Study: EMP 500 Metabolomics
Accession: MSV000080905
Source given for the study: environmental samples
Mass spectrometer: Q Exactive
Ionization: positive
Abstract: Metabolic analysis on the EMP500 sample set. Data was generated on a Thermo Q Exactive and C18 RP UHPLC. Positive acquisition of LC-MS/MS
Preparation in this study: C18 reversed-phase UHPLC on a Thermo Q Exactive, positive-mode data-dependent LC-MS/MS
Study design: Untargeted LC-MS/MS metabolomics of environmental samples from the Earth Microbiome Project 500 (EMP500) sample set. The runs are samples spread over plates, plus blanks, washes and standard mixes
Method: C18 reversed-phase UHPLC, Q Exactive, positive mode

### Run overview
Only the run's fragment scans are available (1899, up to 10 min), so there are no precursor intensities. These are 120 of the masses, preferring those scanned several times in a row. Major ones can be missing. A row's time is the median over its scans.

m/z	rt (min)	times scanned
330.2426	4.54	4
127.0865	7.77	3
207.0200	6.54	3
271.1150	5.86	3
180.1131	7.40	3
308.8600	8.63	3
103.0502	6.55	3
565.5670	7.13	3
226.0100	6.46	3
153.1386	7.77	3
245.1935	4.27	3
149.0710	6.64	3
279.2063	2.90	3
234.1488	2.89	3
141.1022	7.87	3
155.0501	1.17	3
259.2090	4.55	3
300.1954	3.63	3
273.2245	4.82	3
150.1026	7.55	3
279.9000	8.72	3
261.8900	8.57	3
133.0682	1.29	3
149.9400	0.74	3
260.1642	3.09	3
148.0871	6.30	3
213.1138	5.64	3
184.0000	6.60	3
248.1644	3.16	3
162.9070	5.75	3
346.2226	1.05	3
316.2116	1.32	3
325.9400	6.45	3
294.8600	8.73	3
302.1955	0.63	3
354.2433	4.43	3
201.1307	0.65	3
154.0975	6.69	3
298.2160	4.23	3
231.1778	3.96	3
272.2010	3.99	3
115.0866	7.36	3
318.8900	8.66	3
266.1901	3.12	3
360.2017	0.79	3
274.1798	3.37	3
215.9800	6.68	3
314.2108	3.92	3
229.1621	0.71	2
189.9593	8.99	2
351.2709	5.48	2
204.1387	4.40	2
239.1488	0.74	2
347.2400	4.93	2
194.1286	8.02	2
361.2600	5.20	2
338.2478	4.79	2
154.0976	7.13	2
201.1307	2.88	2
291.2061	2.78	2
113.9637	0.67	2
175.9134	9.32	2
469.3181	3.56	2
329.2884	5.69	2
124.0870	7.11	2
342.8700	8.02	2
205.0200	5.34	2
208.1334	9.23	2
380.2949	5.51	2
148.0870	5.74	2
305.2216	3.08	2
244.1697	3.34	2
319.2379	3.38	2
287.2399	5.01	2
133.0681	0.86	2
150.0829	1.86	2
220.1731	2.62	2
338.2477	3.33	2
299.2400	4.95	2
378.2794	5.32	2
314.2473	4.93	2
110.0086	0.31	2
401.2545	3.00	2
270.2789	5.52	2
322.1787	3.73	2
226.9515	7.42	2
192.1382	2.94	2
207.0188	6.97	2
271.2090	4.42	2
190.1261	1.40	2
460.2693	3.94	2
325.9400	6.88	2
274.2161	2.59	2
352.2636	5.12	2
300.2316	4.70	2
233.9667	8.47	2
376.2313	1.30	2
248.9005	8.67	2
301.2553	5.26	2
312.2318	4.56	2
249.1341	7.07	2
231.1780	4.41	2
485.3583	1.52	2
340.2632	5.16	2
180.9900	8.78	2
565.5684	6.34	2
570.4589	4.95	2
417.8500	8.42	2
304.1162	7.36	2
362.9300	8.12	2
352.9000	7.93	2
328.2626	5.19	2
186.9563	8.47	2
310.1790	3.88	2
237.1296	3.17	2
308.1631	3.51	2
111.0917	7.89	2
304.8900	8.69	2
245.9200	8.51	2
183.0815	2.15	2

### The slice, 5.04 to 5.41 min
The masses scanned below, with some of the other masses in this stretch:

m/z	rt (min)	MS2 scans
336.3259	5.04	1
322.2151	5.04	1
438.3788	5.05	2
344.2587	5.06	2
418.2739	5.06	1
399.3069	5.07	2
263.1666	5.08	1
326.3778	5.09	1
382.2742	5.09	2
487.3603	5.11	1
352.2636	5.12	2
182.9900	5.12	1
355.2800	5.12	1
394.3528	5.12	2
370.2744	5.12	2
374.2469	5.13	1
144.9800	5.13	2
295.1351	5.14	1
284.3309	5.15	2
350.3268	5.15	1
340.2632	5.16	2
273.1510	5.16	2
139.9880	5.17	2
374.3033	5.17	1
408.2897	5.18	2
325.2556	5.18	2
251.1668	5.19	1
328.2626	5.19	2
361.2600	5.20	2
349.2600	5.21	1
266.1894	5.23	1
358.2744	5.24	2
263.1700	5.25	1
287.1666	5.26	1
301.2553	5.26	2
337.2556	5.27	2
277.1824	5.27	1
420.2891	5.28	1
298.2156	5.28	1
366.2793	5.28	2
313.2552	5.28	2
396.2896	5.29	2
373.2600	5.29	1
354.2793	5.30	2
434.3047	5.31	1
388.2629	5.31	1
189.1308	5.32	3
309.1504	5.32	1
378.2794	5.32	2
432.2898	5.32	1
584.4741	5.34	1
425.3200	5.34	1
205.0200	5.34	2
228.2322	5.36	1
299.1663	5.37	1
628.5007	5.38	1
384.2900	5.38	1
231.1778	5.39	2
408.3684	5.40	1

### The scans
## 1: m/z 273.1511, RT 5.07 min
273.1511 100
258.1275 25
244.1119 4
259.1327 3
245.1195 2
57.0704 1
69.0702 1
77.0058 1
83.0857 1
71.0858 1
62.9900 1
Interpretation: C15H18FN4+; most likely C15H17FN4 as [M+H]+. No structure assigned. A better scan would help confirm this. Confidence 0.71.
Assigned peaks:
244.1119 = C13H13FN4+•
245.1195 = C13H14FN4+ loss of C2H4
258.1275 = C14H15FN4+•
273.1511 = C15H18FN4+ (precursor)

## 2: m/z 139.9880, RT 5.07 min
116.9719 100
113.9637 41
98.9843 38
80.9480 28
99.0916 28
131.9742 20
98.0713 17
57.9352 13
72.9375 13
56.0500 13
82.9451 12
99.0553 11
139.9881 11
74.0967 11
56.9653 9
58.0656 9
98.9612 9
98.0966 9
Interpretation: Reads as inorganic or metal-containing ion. A better scan would help confirm this. Confidence 0.78.

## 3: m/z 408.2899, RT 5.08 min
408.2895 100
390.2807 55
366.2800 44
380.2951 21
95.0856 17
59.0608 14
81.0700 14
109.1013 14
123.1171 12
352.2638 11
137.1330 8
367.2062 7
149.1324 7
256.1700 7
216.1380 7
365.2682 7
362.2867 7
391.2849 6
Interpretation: Composition C27H38NO2+; not identified further. Confidence 0.95.
Assigned peaks:
81.0700 = C6H9+
95.0856 = C7H11+
109.1013 = C8H13+
123.1171 = C9H15+
137.1330 = C10H17+
149.1324 = C11H17+
216.1380 = C14H18NO+
256.1700 = C17H22NO+
352.2638 = C24H34NO+ loss of C3H4O
362.2867 = C26H36N+ loss of CH2O2
366.2800 = C25H36NO+ loss of C2H2O
380.2951 = C26H38NO+ loss of CO
390.2807 = C27H36NO+ loss of H2O
408.2895 = C27H38NO2+ (precursor)

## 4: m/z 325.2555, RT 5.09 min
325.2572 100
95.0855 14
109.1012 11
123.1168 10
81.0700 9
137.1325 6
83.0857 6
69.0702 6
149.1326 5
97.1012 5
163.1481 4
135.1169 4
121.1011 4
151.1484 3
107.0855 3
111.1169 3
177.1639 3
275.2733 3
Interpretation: Best ion formula, uncertain: C20H37OS+. Confidence 0.53.
Assigned peaks:
69.0702 = C5H9+
81.0700 = C6H9+
83.0857 = C6H11+
95.0855 = C7H11+
97.1012 = C7H13+
107.0855 = C8H11+
109.1012 = C8H13+
111.1169 = C8H15+
121.1011 = C9H13+
123.1168 = C9H15+
135.1169 = C10H15+
137.1325 = C10H17+
149.1326 = C11H17+
151.1484 = C11H19+
163.1481 = C12H19+
177.1639 = C13H21+
275.2733 = C20H35+ loss of H2OS
325.2572 = C20H37OS+ (precursor)

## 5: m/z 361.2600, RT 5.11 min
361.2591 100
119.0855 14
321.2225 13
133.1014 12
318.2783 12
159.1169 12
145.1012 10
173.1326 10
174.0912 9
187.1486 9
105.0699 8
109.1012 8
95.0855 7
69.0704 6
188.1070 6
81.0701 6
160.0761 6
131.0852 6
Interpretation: Small ions: 173.1326 C13H17+, 159.1169 C12H15+, 145.1012 C11H13+, 133.1014 C10H13+, 131.0852 C10H11+, 119.0855 C9H11+, 109.1012 C8H13+, 105.0699 C8H9+, 95.0855 C7H11+, 81.0701 C6H9+, 69.0704 C5H9+. No formula scored well. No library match.

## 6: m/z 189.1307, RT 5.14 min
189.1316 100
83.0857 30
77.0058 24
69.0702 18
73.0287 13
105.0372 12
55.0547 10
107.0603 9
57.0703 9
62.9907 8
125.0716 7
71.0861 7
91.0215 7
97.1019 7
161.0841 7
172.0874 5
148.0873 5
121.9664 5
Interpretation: C10H21OS+; most likely C10H20OS as [M+H]+. No structure assigned. Confidence 0.89.
Assigned peaks:
55.0547 = C4H7+
57.0703 = C4H9+
62.9907 = CH3OS+
69.0702 = C5H9+
71.0861 = C5H11+
77.0058 = C2H5OS+
83.0857 = C6H11+
91.0215 = C3H7OS+ loss of C7H14
97.1019 = C7H13+ loss of C3H8OS
105.0372 = C4H9OS+ loss of C6H12
189.1316 = C10H21OS+ (precursor)

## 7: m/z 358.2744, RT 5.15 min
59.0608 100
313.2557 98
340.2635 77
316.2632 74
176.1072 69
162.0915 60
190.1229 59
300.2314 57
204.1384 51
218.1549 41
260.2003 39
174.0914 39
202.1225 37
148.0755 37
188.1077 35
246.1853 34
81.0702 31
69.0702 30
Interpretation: Best ion formula, uncertain: C23H36NO2+. Confidence 0.59.
Assigned peaks:
69.0702 = C5H9+
81.0702 = C6H9+
148.0755 = C9H10NO+
162.0915 = C10H12NO+
174.0914 = C11H12NO+
176.1072 = C11H14NO+
188.1077 = C12H14NO+
190.1229 = C12H16NO+
202.1225 = C13H16NO+
204.1384 = C13H18NO+
218.1549 = C14H20NO+
246.1853 = C16H24NO+
260.2003 = C17H26NO+ loss of C6H10O
300.2314 = C20H30NO+ loss of C3H6O
316.2632 = C21H34NO+ loss of C2H2O
340.2635 = C23H34NO+ loss of H2O

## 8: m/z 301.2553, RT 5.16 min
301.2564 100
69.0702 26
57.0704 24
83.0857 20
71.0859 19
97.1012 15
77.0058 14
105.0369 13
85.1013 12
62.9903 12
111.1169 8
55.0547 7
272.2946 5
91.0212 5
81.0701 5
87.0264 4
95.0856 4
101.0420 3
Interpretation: Small ions: 111.1169 C8H15+, 97.1012 C7H13+, 95.0856 C7H11+, 85.1013 C6H13+, 83.0857 C6H11+, 81.0701 C6H9+, 71.0859 C5H11+, 69.0702 C5H9+, 57.0704 C4H9+, 55.0547 C4H7+. Formula candidates: C18H37OS+, score 0.16. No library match.

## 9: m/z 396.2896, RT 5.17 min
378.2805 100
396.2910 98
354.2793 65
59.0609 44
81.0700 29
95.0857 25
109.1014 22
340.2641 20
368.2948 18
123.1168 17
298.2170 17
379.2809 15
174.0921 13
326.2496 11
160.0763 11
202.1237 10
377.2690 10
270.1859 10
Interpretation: Best ion formula, uncertain: C26H38NO2+. Confidence 0.52.
Assigned peaks:
81.0700 = C6H9+
95.0857 = C7H11+
109.1014 = C8H13+
123.1168 = C9H15+
160.0763 = C10H10NO+
174.0921 = C11H12NO+
202.1237 = C13H16NO+
270.1859 = C18H24NO+
298.2170 = C20H28NO+ loss of C6H10O
326.2496 = C22H32NO+ loss of C4H6O
340.2641 = C23H34NO+ loss of C3H4O
354.2793 = C24H36NO+ loss of C2H2O
368.2948 = C25H38NO+ loss of CO
377.2690 = C26H35NO+•
378.2805 = C26H36NO+ loss of H2O
396.2910 = C26H38NO2+ (precursor)

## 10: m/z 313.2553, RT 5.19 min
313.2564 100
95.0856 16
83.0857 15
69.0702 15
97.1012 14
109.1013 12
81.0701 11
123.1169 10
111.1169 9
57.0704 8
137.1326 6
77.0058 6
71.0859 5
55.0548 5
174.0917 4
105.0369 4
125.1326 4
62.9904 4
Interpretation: Small ions: 137.1326 C10H17+, 125.1326 C9H17+, 123.1169 C9H15+, 111.1169 C8H15+, 109.1013 C8H13+, 97.1012 C7H13+, 95.0856 C7H11+, 83.0857 C6H11+, 81.0701 C6H9+, 71.0859 C5H11+, 69.0702 C5H9+, 57.0704 C4H9+, 55.0548 C4H7+. Formula candidates: C19H37OS+, score 0.17. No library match.

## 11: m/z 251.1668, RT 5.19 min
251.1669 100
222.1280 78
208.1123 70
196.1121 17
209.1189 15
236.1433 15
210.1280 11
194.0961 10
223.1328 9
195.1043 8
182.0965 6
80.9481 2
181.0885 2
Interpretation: Precursor loses C3H6 to 209.1189, C4H8 to 195.1043. No formula scored well. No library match.

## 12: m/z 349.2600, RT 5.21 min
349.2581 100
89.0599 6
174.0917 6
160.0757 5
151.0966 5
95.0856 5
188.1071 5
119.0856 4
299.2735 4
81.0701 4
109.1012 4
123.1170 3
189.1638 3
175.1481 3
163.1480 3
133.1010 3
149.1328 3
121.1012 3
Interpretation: Small ions: 163.1480 C12H19+, 149.1328 C11H17+, 133.1010 C10H13+, 123.1170 C9H15+, 121.1012 C9H13+, 119.0856 C9H11+, 109.1012 C8H13+, 95.0856 C7H11+, 89.0599 C4H9O2+, 81.0701 C6H9+. Possible markers: 89.0599 (polyethylene glycol unit). No formula scored well. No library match.

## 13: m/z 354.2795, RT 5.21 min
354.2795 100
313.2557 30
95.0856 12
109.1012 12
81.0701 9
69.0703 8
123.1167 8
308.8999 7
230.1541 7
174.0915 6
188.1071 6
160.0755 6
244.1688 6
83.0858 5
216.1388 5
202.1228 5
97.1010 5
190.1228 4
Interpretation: Best ion formula, uncertain: C24H36NO+. Confidence 0.75.
Assigned peaks:
69.0703 = C5H9+
81.0701 = C6H9+
83.0858 = C6H11+
95.0856 = C7H11+
97.1010 = C7H13+
109.1012 = C8H13+
123.1167 = C9H15+
160.0755 = C10H10NO+
174.0915 = C11H12NO+
188.1071 = C12H14NO+
190.1228 = C12H16NO+
202.1228 = C13H16NO+
216.1388 = C14H18NO+
230.1541 = C15H20NO+
244.1688 = C16H22NO+
354.2795 = C24H36NO+ (precursor)

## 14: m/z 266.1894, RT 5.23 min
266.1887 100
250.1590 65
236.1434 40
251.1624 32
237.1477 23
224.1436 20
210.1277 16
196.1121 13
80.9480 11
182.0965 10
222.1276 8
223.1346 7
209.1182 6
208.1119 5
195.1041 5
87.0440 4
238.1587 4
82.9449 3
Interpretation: C19H24N+; most likely C19H23N as [M+H]+. No structure assigned. Confidence 0.92.
Assigned peaks:
182.0965 = C13H12N+ loss of C6H12
196.1121 = C14H14N+ loss of C5H10
208.1119 = C15H14N+ loss of C4H10
210.1277 = C15H16N+ loss of C4H8
222.1276 = C16H16N+ loss of C3H8
223.1346 = C16H17N+•
224.1436 = C16H18N+ loss of C3H6
236.1434 = C17H18N+ loss of C2H6
238.1587 = C17H20N+ loss of C2H4
250.1590 = C18H20N+ loss of CH4
266.1887 = C19H24N+ (precursor)

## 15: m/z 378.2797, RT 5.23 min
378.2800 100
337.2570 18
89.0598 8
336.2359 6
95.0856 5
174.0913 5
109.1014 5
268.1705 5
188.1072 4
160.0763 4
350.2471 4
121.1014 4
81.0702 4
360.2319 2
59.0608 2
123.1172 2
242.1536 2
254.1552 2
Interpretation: Best ion formula, uncertain: C26H36NO+. Confidence 0.56.
Assigned peaks:
81.0702 = C6H9+
95.0856 = C7H11+
109.1014 = C8H13+
121.1014 = C9H13+
123.1172 = C9H15+
160.0763 = C10H10NO+
174.0913 = C11H12NO+
188.1072 = C12H14NO+
242.1536 = C16H20NO+
254.1552 = C17H20NO+
268.1705 = C18H22NO+
350.2471 = C24H32NO+ loss of C2H4
378.2800 = C26H36NO+ (precursor)

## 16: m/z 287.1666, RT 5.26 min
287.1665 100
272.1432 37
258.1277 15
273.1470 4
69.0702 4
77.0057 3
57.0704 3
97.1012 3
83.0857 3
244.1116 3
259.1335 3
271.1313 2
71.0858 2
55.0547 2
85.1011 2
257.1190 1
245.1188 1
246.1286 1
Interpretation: Best ion formula, uncertain: C18H23O3+. Possibly formed in the source.

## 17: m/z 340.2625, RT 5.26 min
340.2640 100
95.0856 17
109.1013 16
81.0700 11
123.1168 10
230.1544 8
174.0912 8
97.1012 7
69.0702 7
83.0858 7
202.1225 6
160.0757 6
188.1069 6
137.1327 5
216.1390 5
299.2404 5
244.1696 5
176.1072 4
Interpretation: Best ion formula, uncertain: C23H34NO+. Another ion of the same compound would help confirm this. Confidence 0.65.
Assigned peaks:
69.0702 = C5H9+
81.0700 = C6H9+
83.0858 = C6H11+
95.0856 = C7H11+
97.1012 = C7H13+
109.1013 = C8H13+
123.1168 = C9H15+
137.1327 = C10H17+
160.0757 = C10H10NO+
174.0912 = C11H12NO+
176.1072 = C11H14NO+
188.1069 = C12H14NO+
202.1225 = C13H16NO+
216.1390 = C14H18NO+
230.1544 = C15H20NO+
244.1696 = C16H22NO+ loss of C7H12
340.2640 = C23H34NO+ (precursor)

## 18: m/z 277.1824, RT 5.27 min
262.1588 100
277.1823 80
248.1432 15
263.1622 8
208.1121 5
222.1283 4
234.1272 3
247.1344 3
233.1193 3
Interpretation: Formula candidates: C14H29O3S+, score 0.08. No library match.

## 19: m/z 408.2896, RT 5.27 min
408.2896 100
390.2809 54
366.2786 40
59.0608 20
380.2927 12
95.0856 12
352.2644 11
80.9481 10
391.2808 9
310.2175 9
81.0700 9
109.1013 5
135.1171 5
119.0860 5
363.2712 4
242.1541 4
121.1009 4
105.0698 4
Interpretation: Composition C27H38NO2+; not identified further. Confidence 0.95.
Assigned peaks:
81.0700 = C6H9+
95.0856 = C7H11+
105.0698 = C8H9+
109.1013 = C8H13+
119.0860 = C9H11+
121.1009 = C9H13+
135.1171 = C10H15+
242.1541 = C16H20NO+
310.2175 = C21H28NO+ loss of C6H10O
352.2644 = C24H34NO+ loss of C3H4O
363.2712 = C26H35O+ loss of CH3NO
366.2786 = C25H36NO+ loss of C2H2O
380.2927 = C26H38NO+ loss of CO
390.2809 = C27H36NO+ loss of H2O
408.2896 = C27H38NO2+ (precursor)

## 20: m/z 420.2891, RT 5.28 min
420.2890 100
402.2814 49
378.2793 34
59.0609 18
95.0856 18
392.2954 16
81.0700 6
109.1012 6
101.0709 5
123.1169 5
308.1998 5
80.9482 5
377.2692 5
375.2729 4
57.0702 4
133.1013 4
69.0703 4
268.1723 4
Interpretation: Best ion formula, uncertain: C28H38NO2+. Confidence 0.72.
Assigned peaks:
57.0702 = C4H9+
69.0703 = C5H9+
81.0700 = C6H9+
95.0856 = C7H11+
109.1012 = C8H13+
123.1169 = C9H15+
133.1013 = C10H13+
308.1998 = C21H26NO+
378.2793 = C26H36NO+ loss of C2H2O
392.2954 = C27H38NO+ loss of CO
402.2814 = C28H36NO+ loss of H2O
420.2890 = C28H38NO2+ (precursor)

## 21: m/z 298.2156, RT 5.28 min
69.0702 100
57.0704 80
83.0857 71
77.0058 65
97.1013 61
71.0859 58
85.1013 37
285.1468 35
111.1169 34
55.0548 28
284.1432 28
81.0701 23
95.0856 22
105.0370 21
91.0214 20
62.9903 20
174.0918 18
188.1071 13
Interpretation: Small ions: 111.1169 C8H15+, 97.1013 C7H13+, 95.0856 C7H11+, 85.1013 C6H13+, 83.0857 C6H11+, 81.0701 C6H9+, 71.0859 C5H11+, 69.0702 C5H9+, 57.0704 C4H9+, 55.0548 C4H7+. Formula candidates: C20H28NO+, score 0.15. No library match.

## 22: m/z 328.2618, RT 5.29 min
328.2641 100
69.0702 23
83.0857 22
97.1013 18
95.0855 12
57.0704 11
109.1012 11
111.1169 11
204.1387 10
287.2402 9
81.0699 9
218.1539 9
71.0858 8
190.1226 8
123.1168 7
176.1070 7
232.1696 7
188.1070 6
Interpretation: Small ions: 123.1168 C9H15+, 111.1169 C8H15+, 109.1012 C8H13+, 97.1013 C7H13+, 95.0855 C7H11+, 83.0857 C6H11+, 81.0699 C6H9+, 71.0858 C5H11+, 69.0702 C5H9+, 57.0704 C4H9+. Formula candidates: C22H34NO+, score 0.44. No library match. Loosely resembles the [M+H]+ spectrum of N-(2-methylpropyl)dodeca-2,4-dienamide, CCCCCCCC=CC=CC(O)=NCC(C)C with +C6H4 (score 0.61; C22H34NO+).

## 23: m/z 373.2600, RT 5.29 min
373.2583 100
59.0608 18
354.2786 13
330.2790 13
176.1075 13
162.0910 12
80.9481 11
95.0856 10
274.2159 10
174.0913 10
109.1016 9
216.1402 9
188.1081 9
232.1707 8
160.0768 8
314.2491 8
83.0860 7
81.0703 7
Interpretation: Best ion formula, uncertain: C20H37O6+. A better scan would help confirm this.

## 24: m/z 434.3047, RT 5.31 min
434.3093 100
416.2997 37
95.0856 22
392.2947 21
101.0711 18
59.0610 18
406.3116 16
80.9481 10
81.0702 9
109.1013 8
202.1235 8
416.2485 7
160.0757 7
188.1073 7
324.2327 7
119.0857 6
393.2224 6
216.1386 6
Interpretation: Precursor loses CO to 406.3116, C2H2O to 392.2947. Small ions: 119.0857 C9H11+, 109.1013 C8H13+, 101.0711 C4H9N2O+, 95.0856 C7H11+, 81.0702 C6H9+, 59.0610 C2H7N2+. No formula scored well. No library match.

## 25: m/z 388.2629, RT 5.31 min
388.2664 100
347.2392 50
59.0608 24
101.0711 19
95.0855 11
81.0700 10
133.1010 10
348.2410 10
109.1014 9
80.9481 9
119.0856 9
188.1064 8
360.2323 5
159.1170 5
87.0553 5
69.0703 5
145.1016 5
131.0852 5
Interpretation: Precursor loses C2H4 to 360.2323. Small ions: 159.1170 C12H15+, 145.1016 C11H13+, 133.1010 C10H13+, 131.0852 C10H11+, 119.0856 C9H11+, 109.1014 C8H13+, 101.0711 C4H9N2O+, 95.0855 C7H11+, 87.0553 C3H7N2O+, 81.0700 C6H9+, 69.0703 C5H9+, 59.0608 C2H7N2+. Formula candidates: C19H38N3O3S+, score 0.16. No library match.

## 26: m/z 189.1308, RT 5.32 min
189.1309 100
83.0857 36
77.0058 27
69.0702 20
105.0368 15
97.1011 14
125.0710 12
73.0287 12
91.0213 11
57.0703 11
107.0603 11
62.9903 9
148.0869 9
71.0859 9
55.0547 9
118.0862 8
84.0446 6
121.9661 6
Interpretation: C10H21OS+; most likely C10H20OS as [M+H]+. No structure assigned. Confidence 0.90.
Assigned peaks:
55.0547 = C4H7+
57.0703 = C4H9+
62.9903 = CH3OS+
69.0702 = C5H9+
71.0859 = C5H11+
77.0058 = C2H5OS+
83.0857 = C6H11+
91.0213 = C3H7OS+ loss of C7H14
97.1011 = C7H13+ loss of C3H8OS
105.0368 = C4H9OS+ loss of C6H12
189.1309 = C10H21OS+ (precursor)

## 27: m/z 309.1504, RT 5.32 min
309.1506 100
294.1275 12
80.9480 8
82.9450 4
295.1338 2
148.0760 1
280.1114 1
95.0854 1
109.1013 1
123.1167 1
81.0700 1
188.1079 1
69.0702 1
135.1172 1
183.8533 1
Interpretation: Small ions: 135.1172 C10H15+, 123.1167 C9H15+, 109.1013 C8H13+, 95.0854 C7H11+, 81.0700 C6H9+, 69.0702 C5H9+. No formula scored well. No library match.

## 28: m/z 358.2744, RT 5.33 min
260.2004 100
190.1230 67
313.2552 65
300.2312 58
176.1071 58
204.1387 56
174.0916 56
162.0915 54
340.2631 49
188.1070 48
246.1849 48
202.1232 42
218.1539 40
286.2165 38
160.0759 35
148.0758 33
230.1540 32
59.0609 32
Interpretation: Best ion formula, uncertain: C23H36NO2+. Confidence 0.84.
Assigned peaks:
148.0758 = C9H10NO+
160.0759 = C10H10NO+
162.0915 = C10H12NO+
174.0916 = C11H12NO+
176.1071 = C11H14NO+
188.1070 = C12H14NO+
190.1230 = C12H16NO+
202.1232 = C13H16NO+
204.1387 = C13H18NO+
218.1539 = C14H20NO+
230.1540 = C15H20NO+
246.1849 = C16H24NO+
260.2004 = C17H26NO+ loss of C6H10O
286.2165 = C19H28NO+ loss of C4H8O
300.2312 = C20H30NO+ loss of C3H6O
313.2552 = C22H33O+ loss of CH3NO
340.2631 = C23H34NO+ loss of H2O

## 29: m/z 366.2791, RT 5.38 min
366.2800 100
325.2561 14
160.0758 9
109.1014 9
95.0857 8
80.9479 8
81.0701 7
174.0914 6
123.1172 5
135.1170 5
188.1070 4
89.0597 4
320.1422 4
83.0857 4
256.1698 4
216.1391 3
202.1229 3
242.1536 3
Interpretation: Best ion formula, uncertain: C25H36NO+. Confidence 0.55.
Assigned peaks:
81.0701 = C6H9+
83.0857 = C6H11+
95.0857 = C7H11+
109.1014 = C8H13+
123.1172 = C9H15+
135.1170 = C10H15+
160.0758 = C10H10NO+
174.0914 = C11H12NO+
188.1070 = C12H14NO+
202.1229 = C13H16NO+
216.1391 = C14H18NO+
242.1536 = C16H20NO+
256.1698 = C17H22NO+
366.2800 = C25H36NO+ (precursor)

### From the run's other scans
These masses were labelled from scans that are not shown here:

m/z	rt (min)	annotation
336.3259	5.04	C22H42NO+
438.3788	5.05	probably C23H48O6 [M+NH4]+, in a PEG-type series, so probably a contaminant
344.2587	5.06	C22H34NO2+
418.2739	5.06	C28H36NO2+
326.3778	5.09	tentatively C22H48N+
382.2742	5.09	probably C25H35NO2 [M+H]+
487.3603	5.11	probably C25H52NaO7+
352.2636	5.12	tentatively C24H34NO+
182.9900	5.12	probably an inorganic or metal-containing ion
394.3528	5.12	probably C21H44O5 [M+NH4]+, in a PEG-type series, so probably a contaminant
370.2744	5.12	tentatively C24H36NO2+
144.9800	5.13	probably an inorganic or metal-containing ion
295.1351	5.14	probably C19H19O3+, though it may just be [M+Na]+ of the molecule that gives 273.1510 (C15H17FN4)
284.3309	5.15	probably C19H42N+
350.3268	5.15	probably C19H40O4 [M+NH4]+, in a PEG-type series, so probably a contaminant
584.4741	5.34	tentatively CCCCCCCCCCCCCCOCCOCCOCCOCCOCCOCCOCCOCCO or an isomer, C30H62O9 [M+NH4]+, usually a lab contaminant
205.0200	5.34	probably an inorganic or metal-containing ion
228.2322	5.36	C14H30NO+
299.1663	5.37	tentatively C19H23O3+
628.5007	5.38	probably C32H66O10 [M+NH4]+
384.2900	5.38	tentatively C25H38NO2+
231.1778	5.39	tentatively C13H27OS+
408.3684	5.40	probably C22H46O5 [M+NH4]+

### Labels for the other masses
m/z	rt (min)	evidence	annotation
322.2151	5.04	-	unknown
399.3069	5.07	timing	probably [M+Na]+ of the molecule that gives 394.3528 (C21H44O5), in a PEG-type series, so probably a contaminant
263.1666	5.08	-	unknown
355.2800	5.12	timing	probably [M+Na]+ of the molecule that gives 350.3268 (C19H40O4), in a PEG-type series, so probably a contaminant
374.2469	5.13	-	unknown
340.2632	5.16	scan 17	tentatively C23H34NO+
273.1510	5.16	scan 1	probably C15H17FN4 [M+H]+
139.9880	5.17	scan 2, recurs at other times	probably an inorganic or metal-containing ion (perhaps background, or a peak's tail)
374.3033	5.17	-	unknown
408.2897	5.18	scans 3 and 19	C27H38NO2+
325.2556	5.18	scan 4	tentatively C20H37OS+
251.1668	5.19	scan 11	unknown
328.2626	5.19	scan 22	unknown
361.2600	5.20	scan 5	unknown
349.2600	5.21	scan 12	unknown
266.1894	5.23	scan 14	probably C19H23N [M+H]+
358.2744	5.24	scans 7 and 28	tentatively C23H36NO2+
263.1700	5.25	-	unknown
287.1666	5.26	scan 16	tentatively C18H23O3+
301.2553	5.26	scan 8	unknown
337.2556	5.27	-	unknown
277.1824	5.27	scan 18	unknown
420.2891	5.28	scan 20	tentatively C28H38NO2+
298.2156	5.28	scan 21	unknown
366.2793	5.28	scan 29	tentatively C25H36NO+
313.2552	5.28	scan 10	unknown
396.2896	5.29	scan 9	tentatively C26H38NO2+
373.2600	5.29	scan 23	tentatively C20H37O6+
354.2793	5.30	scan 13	tentatively C24H36NO+
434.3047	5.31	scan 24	unknown
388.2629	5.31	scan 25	unknown
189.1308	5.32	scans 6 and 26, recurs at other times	probably C10H20OS [M+H]+ (perhaps background, or a peak's tail)
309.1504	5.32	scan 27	unknown
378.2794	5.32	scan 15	tentatively C26H36NO+
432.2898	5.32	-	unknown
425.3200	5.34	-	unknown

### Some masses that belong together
- At 5.12 min, 2 masses probably come from one molecule, C21H44O5, in a PEG-type series, so probably a contaminant: 394.3528 [M+NH4]+ and 399.3069 [M+Na]+.
- At 5.15 min, 2 masses probably come from one molecule, C19H40O4, in a PEG-type series, so probably a contaminant: 350.3268 [M+NH4]+ and 355.2800 [M+Na]+.